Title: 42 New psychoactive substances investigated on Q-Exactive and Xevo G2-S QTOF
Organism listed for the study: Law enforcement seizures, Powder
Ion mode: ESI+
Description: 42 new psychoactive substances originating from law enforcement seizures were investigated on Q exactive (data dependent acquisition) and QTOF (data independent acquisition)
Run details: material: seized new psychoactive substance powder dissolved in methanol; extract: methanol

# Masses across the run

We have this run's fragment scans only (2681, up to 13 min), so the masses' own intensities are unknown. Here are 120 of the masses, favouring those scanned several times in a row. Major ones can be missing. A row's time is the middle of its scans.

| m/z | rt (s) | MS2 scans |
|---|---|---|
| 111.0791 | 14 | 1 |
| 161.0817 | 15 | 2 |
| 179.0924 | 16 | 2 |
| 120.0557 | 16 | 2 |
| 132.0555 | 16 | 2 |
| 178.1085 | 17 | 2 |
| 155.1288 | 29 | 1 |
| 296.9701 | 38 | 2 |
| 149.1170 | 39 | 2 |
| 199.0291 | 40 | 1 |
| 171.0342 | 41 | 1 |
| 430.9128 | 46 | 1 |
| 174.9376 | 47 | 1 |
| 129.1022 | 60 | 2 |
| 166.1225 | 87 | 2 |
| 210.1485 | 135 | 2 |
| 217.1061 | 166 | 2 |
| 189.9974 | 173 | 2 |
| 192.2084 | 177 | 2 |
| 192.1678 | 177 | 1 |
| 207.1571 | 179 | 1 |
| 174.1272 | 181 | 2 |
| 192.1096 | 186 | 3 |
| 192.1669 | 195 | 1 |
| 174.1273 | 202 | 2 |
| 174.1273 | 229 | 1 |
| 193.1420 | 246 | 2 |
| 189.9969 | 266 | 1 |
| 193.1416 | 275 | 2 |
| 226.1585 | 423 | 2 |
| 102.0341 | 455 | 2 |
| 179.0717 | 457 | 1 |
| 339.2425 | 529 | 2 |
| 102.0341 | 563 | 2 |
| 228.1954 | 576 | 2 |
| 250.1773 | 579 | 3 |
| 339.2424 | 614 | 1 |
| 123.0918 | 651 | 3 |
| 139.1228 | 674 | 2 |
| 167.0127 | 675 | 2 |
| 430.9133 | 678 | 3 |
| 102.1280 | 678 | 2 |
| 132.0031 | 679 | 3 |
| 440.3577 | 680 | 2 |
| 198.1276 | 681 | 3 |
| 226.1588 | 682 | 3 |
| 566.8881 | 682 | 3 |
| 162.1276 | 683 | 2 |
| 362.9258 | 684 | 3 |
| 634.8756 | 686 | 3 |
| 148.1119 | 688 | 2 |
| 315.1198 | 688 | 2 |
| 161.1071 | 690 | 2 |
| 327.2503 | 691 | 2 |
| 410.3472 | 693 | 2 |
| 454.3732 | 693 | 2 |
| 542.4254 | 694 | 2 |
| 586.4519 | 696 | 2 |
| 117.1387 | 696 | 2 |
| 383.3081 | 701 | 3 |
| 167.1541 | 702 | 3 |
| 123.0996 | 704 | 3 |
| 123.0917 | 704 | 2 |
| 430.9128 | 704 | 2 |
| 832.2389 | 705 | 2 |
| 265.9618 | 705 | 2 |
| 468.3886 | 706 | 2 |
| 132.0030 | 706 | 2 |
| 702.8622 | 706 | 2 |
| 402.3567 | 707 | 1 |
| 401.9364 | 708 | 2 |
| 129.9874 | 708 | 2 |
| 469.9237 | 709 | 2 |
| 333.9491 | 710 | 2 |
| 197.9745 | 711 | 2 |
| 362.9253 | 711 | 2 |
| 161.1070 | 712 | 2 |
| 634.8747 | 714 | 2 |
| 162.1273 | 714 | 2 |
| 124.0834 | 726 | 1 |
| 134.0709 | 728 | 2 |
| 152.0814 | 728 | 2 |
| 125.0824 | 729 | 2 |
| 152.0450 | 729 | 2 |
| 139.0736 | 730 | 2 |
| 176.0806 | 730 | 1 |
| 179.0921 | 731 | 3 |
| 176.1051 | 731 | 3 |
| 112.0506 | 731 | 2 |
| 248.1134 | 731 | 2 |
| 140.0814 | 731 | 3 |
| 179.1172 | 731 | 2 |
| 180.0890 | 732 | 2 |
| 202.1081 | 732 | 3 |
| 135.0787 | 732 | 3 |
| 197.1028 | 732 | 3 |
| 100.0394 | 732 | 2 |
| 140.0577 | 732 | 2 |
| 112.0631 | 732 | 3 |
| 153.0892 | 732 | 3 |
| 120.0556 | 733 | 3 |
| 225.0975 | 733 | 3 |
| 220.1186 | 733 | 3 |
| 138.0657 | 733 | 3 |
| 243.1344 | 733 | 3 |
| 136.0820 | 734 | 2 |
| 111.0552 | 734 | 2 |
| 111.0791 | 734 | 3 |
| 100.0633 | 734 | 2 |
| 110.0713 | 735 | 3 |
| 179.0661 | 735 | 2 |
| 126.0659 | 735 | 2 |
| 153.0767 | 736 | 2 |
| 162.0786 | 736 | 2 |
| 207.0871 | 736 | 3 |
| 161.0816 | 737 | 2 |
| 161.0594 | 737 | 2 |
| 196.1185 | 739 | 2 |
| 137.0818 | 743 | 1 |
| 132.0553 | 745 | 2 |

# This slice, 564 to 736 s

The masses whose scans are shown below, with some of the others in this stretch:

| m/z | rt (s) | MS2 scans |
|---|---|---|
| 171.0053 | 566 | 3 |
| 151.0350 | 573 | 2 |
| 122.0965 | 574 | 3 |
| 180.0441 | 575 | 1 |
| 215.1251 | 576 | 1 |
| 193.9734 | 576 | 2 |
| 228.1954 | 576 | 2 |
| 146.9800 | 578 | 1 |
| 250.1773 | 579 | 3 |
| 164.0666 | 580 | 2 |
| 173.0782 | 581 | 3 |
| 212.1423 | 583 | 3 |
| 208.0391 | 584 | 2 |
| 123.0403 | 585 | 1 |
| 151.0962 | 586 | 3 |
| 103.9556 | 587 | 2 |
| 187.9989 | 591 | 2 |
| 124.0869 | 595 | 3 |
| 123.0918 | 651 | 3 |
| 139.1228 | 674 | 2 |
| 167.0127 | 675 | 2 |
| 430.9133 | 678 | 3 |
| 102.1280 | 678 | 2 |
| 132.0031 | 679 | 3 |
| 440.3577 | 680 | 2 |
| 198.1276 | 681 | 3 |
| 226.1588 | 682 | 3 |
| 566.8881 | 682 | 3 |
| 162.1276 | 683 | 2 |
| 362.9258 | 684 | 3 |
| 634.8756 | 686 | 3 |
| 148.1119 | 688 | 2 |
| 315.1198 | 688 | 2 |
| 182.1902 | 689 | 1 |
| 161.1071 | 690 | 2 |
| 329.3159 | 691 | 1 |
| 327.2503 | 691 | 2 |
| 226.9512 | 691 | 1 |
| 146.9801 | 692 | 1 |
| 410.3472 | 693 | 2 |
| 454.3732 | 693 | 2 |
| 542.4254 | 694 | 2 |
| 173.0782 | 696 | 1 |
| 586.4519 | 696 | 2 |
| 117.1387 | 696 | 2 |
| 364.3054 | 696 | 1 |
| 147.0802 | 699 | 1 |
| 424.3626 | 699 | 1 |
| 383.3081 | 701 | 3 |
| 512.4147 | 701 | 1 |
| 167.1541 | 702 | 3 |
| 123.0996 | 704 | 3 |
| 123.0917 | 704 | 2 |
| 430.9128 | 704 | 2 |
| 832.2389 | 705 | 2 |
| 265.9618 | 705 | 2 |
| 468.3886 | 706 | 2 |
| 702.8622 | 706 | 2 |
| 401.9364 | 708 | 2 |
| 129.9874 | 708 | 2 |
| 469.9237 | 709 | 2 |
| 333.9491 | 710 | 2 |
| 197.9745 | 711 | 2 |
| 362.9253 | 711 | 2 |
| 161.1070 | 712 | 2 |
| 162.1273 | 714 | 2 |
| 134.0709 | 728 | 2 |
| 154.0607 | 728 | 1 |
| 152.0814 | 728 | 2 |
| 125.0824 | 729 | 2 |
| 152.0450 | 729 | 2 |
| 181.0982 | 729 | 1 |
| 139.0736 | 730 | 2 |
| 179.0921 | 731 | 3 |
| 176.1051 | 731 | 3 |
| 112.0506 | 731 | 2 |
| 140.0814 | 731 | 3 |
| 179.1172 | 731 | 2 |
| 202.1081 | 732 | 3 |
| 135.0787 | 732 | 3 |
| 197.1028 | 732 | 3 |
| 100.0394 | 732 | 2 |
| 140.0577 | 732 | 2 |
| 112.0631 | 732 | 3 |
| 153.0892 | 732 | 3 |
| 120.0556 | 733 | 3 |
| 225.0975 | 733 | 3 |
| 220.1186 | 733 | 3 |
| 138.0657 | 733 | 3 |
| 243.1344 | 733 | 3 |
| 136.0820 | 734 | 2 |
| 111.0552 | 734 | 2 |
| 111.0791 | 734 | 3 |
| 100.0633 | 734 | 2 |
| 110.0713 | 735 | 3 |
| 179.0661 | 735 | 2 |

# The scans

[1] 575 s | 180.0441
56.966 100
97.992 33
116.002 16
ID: Likely calcium adduct ion: CaC6H10N3O+.

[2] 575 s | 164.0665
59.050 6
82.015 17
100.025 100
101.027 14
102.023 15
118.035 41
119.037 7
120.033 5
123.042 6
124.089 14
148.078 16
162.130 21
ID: Likely magnesium adduct ion: MgC6H10N3O+. A better scan would help confirm this.

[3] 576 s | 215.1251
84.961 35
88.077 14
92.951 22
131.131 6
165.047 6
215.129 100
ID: Unknown.

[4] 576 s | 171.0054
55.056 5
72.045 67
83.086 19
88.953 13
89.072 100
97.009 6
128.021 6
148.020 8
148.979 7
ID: No annotation.

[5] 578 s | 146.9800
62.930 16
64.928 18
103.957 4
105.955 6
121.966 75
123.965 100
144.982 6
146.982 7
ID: Likely inorganic or metal-containing ion.

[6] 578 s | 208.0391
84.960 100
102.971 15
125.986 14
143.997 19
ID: Likely calcium adduct ion: CaC7H10N3O2+.

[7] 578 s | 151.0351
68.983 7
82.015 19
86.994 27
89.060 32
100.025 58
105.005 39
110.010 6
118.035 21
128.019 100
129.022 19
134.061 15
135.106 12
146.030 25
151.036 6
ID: Likely magnesium adduct ion: MgC5H7N2O2+.

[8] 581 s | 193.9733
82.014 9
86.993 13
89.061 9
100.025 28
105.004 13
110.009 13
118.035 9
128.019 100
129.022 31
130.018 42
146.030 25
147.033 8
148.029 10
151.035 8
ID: No confident match or formula.

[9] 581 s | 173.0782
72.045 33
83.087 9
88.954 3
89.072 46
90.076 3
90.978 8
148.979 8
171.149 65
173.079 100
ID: Ion formula C6H14NaO4+; adduct and structure open. Another ion of the same compound would help confirm this. Much of the strong signal is not assigned to this ion.

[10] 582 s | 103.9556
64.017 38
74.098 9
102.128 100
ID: Unassigned.

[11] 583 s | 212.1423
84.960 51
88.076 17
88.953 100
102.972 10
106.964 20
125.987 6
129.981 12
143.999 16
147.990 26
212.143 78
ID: Tentative composition C13H19NNa+. Another ion of the same compound would help confirm this. Much of the strong signal is not assigned to this ion.

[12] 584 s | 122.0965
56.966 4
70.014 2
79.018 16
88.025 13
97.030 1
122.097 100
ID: Tentative composition C8H12N+. A better scan would help confirm this.

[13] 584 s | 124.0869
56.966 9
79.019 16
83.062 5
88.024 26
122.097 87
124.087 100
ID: Tentative composition C6H10N3+.

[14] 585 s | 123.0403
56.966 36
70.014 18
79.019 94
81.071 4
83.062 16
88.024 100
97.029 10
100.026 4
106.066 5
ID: Unknown.

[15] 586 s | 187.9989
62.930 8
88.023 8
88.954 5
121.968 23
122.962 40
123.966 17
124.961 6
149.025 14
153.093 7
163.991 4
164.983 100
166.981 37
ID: Likely inorganic or metal-containing ion.

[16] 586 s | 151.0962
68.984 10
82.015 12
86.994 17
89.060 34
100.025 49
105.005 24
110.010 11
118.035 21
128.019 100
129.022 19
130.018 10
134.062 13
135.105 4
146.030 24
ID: Ion formula C6H15O4+; adduct and structure open. Much of the strong signal is not assigned to this ion.

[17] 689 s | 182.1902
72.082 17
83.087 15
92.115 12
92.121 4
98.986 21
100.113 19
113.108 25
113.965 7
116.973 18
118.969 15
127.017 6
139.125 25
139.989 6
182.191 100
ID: Ion formula C12H24N+; adduct and structure open.

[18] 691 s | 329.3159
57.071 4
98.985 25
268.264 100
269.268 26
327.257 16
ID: Tentatively N,N-dimethyl-3-(tetradecanoylamino)propan-1-amine oxide, CCCCCCCCCCCCCC(=O)NCCC[N+](C)(C)[O-] or a related isomer (C19H40N2O2, [M+H]+).
Peak assignments: 268.264 = C17H34NO+; 57.071 = C4H9+

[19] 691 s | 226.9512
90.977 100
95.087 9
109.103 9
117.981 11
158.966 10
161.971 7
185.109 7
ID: Likely salt cluster ion.

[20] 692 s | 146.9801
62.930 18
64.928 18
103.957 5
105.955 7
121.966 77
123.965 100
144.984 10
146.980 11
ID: Likely inorganic or metal-containing ion.

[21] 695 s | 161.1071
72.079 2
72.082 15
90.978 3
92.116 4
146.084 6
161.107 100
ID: C10H13N2+; most likely C10H12N2 as [M+H]+. No structure assigned.
Peak assignments: 161.107 = precursor; 72.082 = C4H10N+
Possible structures (probability): 1,2,3-trimethylpyrrolo[1,2-a]pyrazin-2-ium, Cc1cn2cccc2c(C)[n+]1C as [M]+ 9%; 2,5,6-Trimethylbenzimidazole, Cc1nc2cc(C)c(C)cc2[nH]1 as [M+H]+ 5%; 6,7-dimethyl-1,4-dihydroquinoxaline, Cc1cc2c(cc1C)NC=CN2 as [M+H]+ 4%; not listed 82%

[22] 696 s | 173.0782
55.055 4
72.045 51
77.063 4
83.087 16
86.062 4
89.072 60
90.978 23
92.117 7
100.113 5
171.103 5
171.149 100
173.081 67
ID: Tentative composition C6H14NaO4+. Another ion of the same compound would help confirm this. Much of the strong signal is not assigned to this ion.

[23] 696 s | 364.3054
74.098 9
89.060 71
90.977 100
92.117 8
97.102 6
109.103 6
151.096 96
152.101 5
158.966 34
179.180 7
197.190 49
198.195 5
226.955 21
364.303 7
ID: C19H42NO5+; most likely C19H38O5 as [M+NH4]+. No structure assigned.
Peak assignments: 364.303 = precursor; 197.190 = C13H25O+; 179.180 = C13H23+; 151.096 = C6H15O4+; 109.103 = C8H13+; 97.102 = C7H13+

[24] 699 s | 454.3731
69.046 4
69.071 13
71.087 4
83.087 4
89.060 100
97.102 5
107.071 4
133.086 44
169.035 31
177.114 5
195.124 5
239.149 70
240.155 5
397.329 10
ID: Tentatively CCCCCCCCCCCOCCOCCOCCOCCOCCOCCO or a related isomer (C23H48O7, [M+NH4]+).
Peak assignments: 239.149 = C10H23O6+; 195.124 = C8H19O5+; 177.114 = C8H17O4+; 169.035 = C4H9O7+; 133.086 = C6H13O3+; 107.071 = C4H11O3+; 97.102 = C7H13+; 89.060 = C4H9O2+; 83.087 = C6H11+; 71.087 = C5H11+; 69.071 = C5H9+

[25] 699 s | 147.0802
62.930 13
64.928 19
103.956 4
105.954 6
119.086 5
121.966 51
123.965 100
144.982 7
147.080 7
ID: Likely inorganic or metal-containing ion.

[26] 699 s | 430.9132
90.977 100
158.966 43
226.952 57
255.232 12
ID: Likely salt cluster ion.

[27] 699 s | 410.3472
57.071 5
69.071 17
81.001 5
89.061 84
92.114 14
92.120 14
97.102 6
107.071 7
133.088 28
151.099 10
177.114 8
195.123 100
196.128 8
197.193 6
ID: C21H48NO6+; most likely C21H44O6 as [M+NH4]+. No structure assigned.
Peak assignments: 195.123 = C8H19O5+; 151.099 = C6H15O4+; 107.071 = C4H11O3+; 97.102 = C7H13+; 69.071 = C5H9+; 57.071 = C4H9+

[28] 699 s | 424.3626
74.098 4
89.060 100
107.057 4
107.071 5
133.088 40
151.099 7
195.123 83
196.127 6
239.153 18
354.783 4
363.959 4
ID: Tentatively Laureth-5, CCCCCCCCCCCCOCCOCCOCCOCCOCCO or a related isomer (C22H46O6, [M+NH4]+).
Peak assignments: 195.123 = C8H19O5+; 107.071 = C4H11O3+
Possible structures for C22H46O6 [M+NH4]+ (probability): Laureth-5, CCCCCCCCCCCCOCCOCCOCCOCCOCCO 37%; CCCCCCCCCCC(C)OCCOCCOCCOCCOCCO 16%; not listed 47%

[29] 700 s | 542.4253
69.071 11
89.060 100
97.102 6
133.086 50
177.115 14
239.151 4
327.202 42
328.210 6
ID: C27H60NO9+; most likely C27H56O9 as [M+NH4]+. No structure assigned.
Peak assignments: 327.202 = C14H31O8+; 239.151 = C10H23O6+; 133.086 = C6H13O3+; 97.102 = C7H13+; 89.060 = C4H9O2+; 69.071 = C5H9+
Possible structures for C27H56O9 [M+NH4]+ (probability): CCCCCCCCCCCOCCOCCOCCOCCOCCOCCOCCOCCO 13%; not listed 87%

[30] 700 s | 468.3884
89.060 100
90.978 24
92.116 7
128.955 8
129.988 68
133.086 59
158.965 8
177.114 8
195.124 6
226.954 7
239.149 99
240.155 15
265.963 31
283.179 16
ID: C24H54NO7+; most likely C24H50O7 as [M+NH4]+. No structure assigned. A better scan would help confirm this.
Peak assignments: 239.149 = C10H23O6+; 195.124 = C8H19O5+
Possible structures for C24H50O7 [M+NH4]+ (probability): OCCCCCCCCCCCCCCOCCOCCOCCOCCOCCO (in silico) 7%; CCCCCCCCCCCCC(O)COCCOCCOCCOCCOCCO 5%; Hexaethylene glycol monododecyl ether, CCCCCCCCCCCCOCCOCCOCCOCCOCCOCCO 3%; not listed 85%

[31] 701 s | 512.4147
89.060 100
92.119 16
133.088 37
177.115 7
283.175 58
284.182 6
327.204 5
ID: C26H58NO8+; most likely C26H54O8 as [M+NH4]+. No structure assigned.
Peak assignments: 327.204 = C14H31O8+; 283.175 = C12H27O7+; 133.088 = C6H13O3+; 89.060 = C4H9O2+
Possible structures for C26H54O8 [M+NH4]+ (probability): CCCCCCCCCCCCC(O)COCCOCCOCCOCCOCCOCCO 5%; Dodecylheptaglycol, CCCCCCCCCCCCOCCOCCOCCOCCOCCOCCOCCO 5%; not listed 90%

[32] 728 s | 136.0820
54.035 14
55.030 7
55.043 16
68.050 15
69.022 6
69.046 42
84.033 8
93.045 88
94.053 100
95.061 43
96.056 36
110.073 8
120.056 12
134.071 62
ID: No annotation.

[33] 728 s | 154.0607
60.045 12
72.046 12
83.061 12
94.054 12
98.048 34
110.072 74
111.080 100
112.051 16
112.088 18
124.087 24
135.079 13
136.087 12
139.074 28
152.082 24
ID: Tentative composition C6H8N3O2+. Much of the strong signal is not assigned to this ion.

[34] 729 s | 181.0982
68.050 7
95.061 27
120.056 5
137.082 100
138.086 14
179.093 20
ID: By mass alone: 95.061 C5H7N2+, 68.050 C4H6N+.

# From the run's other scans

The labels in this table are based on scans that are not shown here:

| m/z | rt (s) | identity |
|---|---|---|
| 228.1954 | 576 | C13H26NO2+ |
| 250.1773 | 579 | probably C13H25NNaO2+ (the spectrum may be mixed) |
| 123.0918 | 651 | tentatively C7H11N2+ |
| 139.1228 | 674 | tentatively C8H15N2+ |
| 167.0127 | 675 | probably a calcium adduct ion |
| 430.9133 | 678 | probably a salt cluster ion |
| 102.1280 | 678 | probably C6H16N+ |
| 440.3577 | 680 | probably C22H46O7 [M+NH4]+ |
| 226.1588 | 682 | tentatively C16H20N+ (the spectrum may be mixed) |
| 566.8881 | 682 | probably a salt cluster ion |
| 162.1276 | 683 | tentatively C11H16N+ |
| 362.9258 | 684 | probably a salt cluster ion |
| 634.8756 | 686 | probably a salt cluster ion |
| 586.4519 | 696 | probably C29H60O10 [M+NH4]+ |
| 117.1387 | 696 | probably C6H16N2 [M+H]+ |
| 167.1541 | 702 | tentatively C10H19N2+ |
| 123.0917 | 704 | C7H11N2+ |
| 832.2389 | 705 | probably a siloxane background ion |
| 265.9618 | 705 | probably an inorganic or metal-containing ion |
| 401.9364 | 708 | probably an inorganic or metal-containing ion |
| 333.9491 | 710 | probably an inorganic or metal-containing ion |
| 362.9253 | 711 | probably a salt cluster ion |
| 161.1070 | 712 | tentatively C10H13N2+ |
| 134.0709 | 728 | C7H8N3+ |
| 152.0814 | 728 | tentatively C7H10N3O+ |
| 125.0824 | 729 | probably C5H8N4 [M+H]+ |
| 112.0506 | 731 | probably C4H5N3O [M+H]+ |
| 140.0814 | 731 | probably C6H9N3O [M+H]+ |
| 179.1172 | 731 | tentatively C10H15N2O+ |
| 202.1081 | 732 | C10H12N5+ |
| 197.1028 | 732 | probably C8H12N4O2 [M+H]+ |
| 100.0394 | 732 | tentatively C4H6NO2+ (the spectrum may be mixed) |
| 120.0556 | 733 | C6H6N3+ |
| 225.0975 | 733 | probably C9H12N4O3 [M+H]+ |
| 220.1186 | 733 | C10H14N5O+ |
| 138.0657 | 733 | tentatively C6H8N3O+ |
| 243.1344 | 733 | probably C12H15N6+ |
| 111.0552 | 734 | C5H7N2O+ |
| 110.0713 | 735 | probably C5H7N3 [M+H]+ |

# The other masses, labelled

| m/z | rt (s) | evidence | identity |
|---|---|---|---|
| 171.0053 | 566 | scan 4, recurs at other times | unknown (perhaps background, or a peak's tail) |
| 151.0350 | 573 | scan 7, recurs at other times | probably a magnesium adduct ion (perhaps background, or a peak's tail) |
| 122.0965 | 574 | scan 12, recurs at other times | tentatively C8H12N+ (perhaps background, or a peak's tail) |
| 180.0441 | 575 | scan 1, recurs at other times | probably a calcium adduct ion (perhaps background, or a peak's tail) |
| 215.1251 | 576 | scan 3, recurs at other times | unknown (perhaps background, or a peak's tail) |
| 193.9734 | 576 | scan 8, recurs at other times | unknown (perhaps background, or a peak's tail) |
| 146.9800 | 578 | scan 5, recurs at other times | probably an inorganic or metal-containing ion (perhaps background, or a peak's tail) |
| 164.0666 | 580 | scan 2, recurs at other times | probably a magnesium adduct ion (perhaps background, or a peak's tail) |
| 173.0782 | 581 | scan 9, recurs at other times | probably C6H14NaO4+ (the spectrum may be mixed) (perhaps background, or a peak's tail) |
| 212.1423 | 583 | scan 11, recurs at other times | tentatively C13H19NNa+ (the spectrum may be mixed) (perhaps background, or a peak's tail) |
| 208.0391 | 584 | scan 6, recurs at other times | probably a calcium adduct ion (perhaps background, or a peak's tail) |
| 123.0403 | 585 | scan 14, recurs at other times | unknown (perhaps background, or a peak's tail) |
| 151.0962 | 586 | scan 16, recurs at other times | probably C6H15O4+ (the spectrum may be mixed) (perhaps background, or a peak's tail) |
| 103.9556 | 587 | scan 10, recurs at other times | unknown (perhaps background, or a peak's tail) |
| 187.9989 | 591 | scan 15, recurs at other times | probably an inorganic or metal-containing ion (perhaps background, or a peak's tail) |
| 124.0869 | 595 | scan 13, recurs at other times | tentatively C6H10N3+ (perhaps background, or a peak's tail) |
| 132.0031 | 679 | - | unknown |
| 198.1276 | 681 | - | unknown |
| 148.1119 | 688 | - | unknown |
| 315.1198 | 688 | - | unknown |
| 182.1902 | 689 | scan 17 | probably C12H24N+ |
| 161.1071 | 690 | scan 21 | probably C10H12N2 [M+H]+ |
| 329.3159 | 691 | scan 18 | tentatively N,N-dimethyl-3-(tetradecanoylamino)propan-1-amine oxide or an isomer, C19H40N2O2 [M+H]+, usually a lab contaminant |
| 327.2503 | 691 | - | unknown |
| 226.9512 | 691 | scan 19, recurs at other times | probably a salt cluster ion (perhaps background, or a peak's tail) |
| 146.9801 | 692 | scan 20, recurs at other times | probably an inorganic or metal-containing ion (perhaps background, or a peak's tail) |
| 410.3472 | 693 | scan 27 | probably C21H44O6 [M+NH4]+ |
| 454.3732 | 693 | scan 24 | tentatively CCCCCCCCCCCOCCOCCOCCOCCOCCOCCO or an isomer, C23H48O7 [M+NH4]+, usually a lab contaminant |
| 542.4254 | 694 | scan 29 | probably C27H56O9 [M+NH4]+ |
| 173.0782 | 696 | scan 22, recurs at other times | tentatively C6H14NaO4+ (the spectrum may be mixed) (perhaps background, or a peak's tail) |
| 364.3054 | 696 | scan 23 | probably C19H38O5 [M+NH4]+ |
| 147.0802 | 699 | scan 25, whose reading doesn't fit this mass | unknown |
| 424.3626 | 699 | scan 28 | tentatively Laureth-5 or an isomer, C22H46O6 [M+NH4]+, usually a lab contaminant |
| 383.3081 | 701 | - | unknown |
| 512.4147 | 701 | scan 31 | probably C26H54O8 [M+NH4]+ |
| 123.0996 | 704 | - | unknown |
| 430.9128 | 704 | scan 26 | probably a salt cluster ion |
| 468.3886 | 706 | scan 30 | probably C24H50O7 [M+NH4]+ |
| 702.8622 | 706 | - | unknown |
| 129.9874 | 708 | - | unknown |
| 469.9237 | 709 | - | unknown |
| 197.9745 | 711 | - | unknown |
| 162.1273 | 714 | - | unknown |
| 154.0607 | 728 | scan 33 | tentatively C6H8N3O2+ (the spectrum may be mixed) |
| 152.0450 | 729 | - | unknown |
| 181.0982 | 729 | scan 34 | unknown |
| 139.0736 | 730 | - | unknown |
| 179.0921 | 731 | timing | probably [M+H-H2O]+ of the molecule that gives 197.1028 (C8H12N4O2) |
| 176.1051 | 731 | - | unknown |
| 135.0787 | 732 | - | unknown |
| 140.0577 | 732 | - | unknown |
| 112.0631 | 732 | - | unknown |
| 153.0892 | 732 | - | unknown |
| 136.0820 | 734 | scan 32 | unknown |
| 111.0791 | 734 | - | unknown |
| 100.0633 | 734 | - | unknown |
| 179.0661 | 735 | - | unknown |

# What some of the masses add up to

- At 732 s, 2 masses probably come from one molecule, C8H12N4O2: 197.1028 [M+H]+ and 179.0921 [M+H-H2O]+.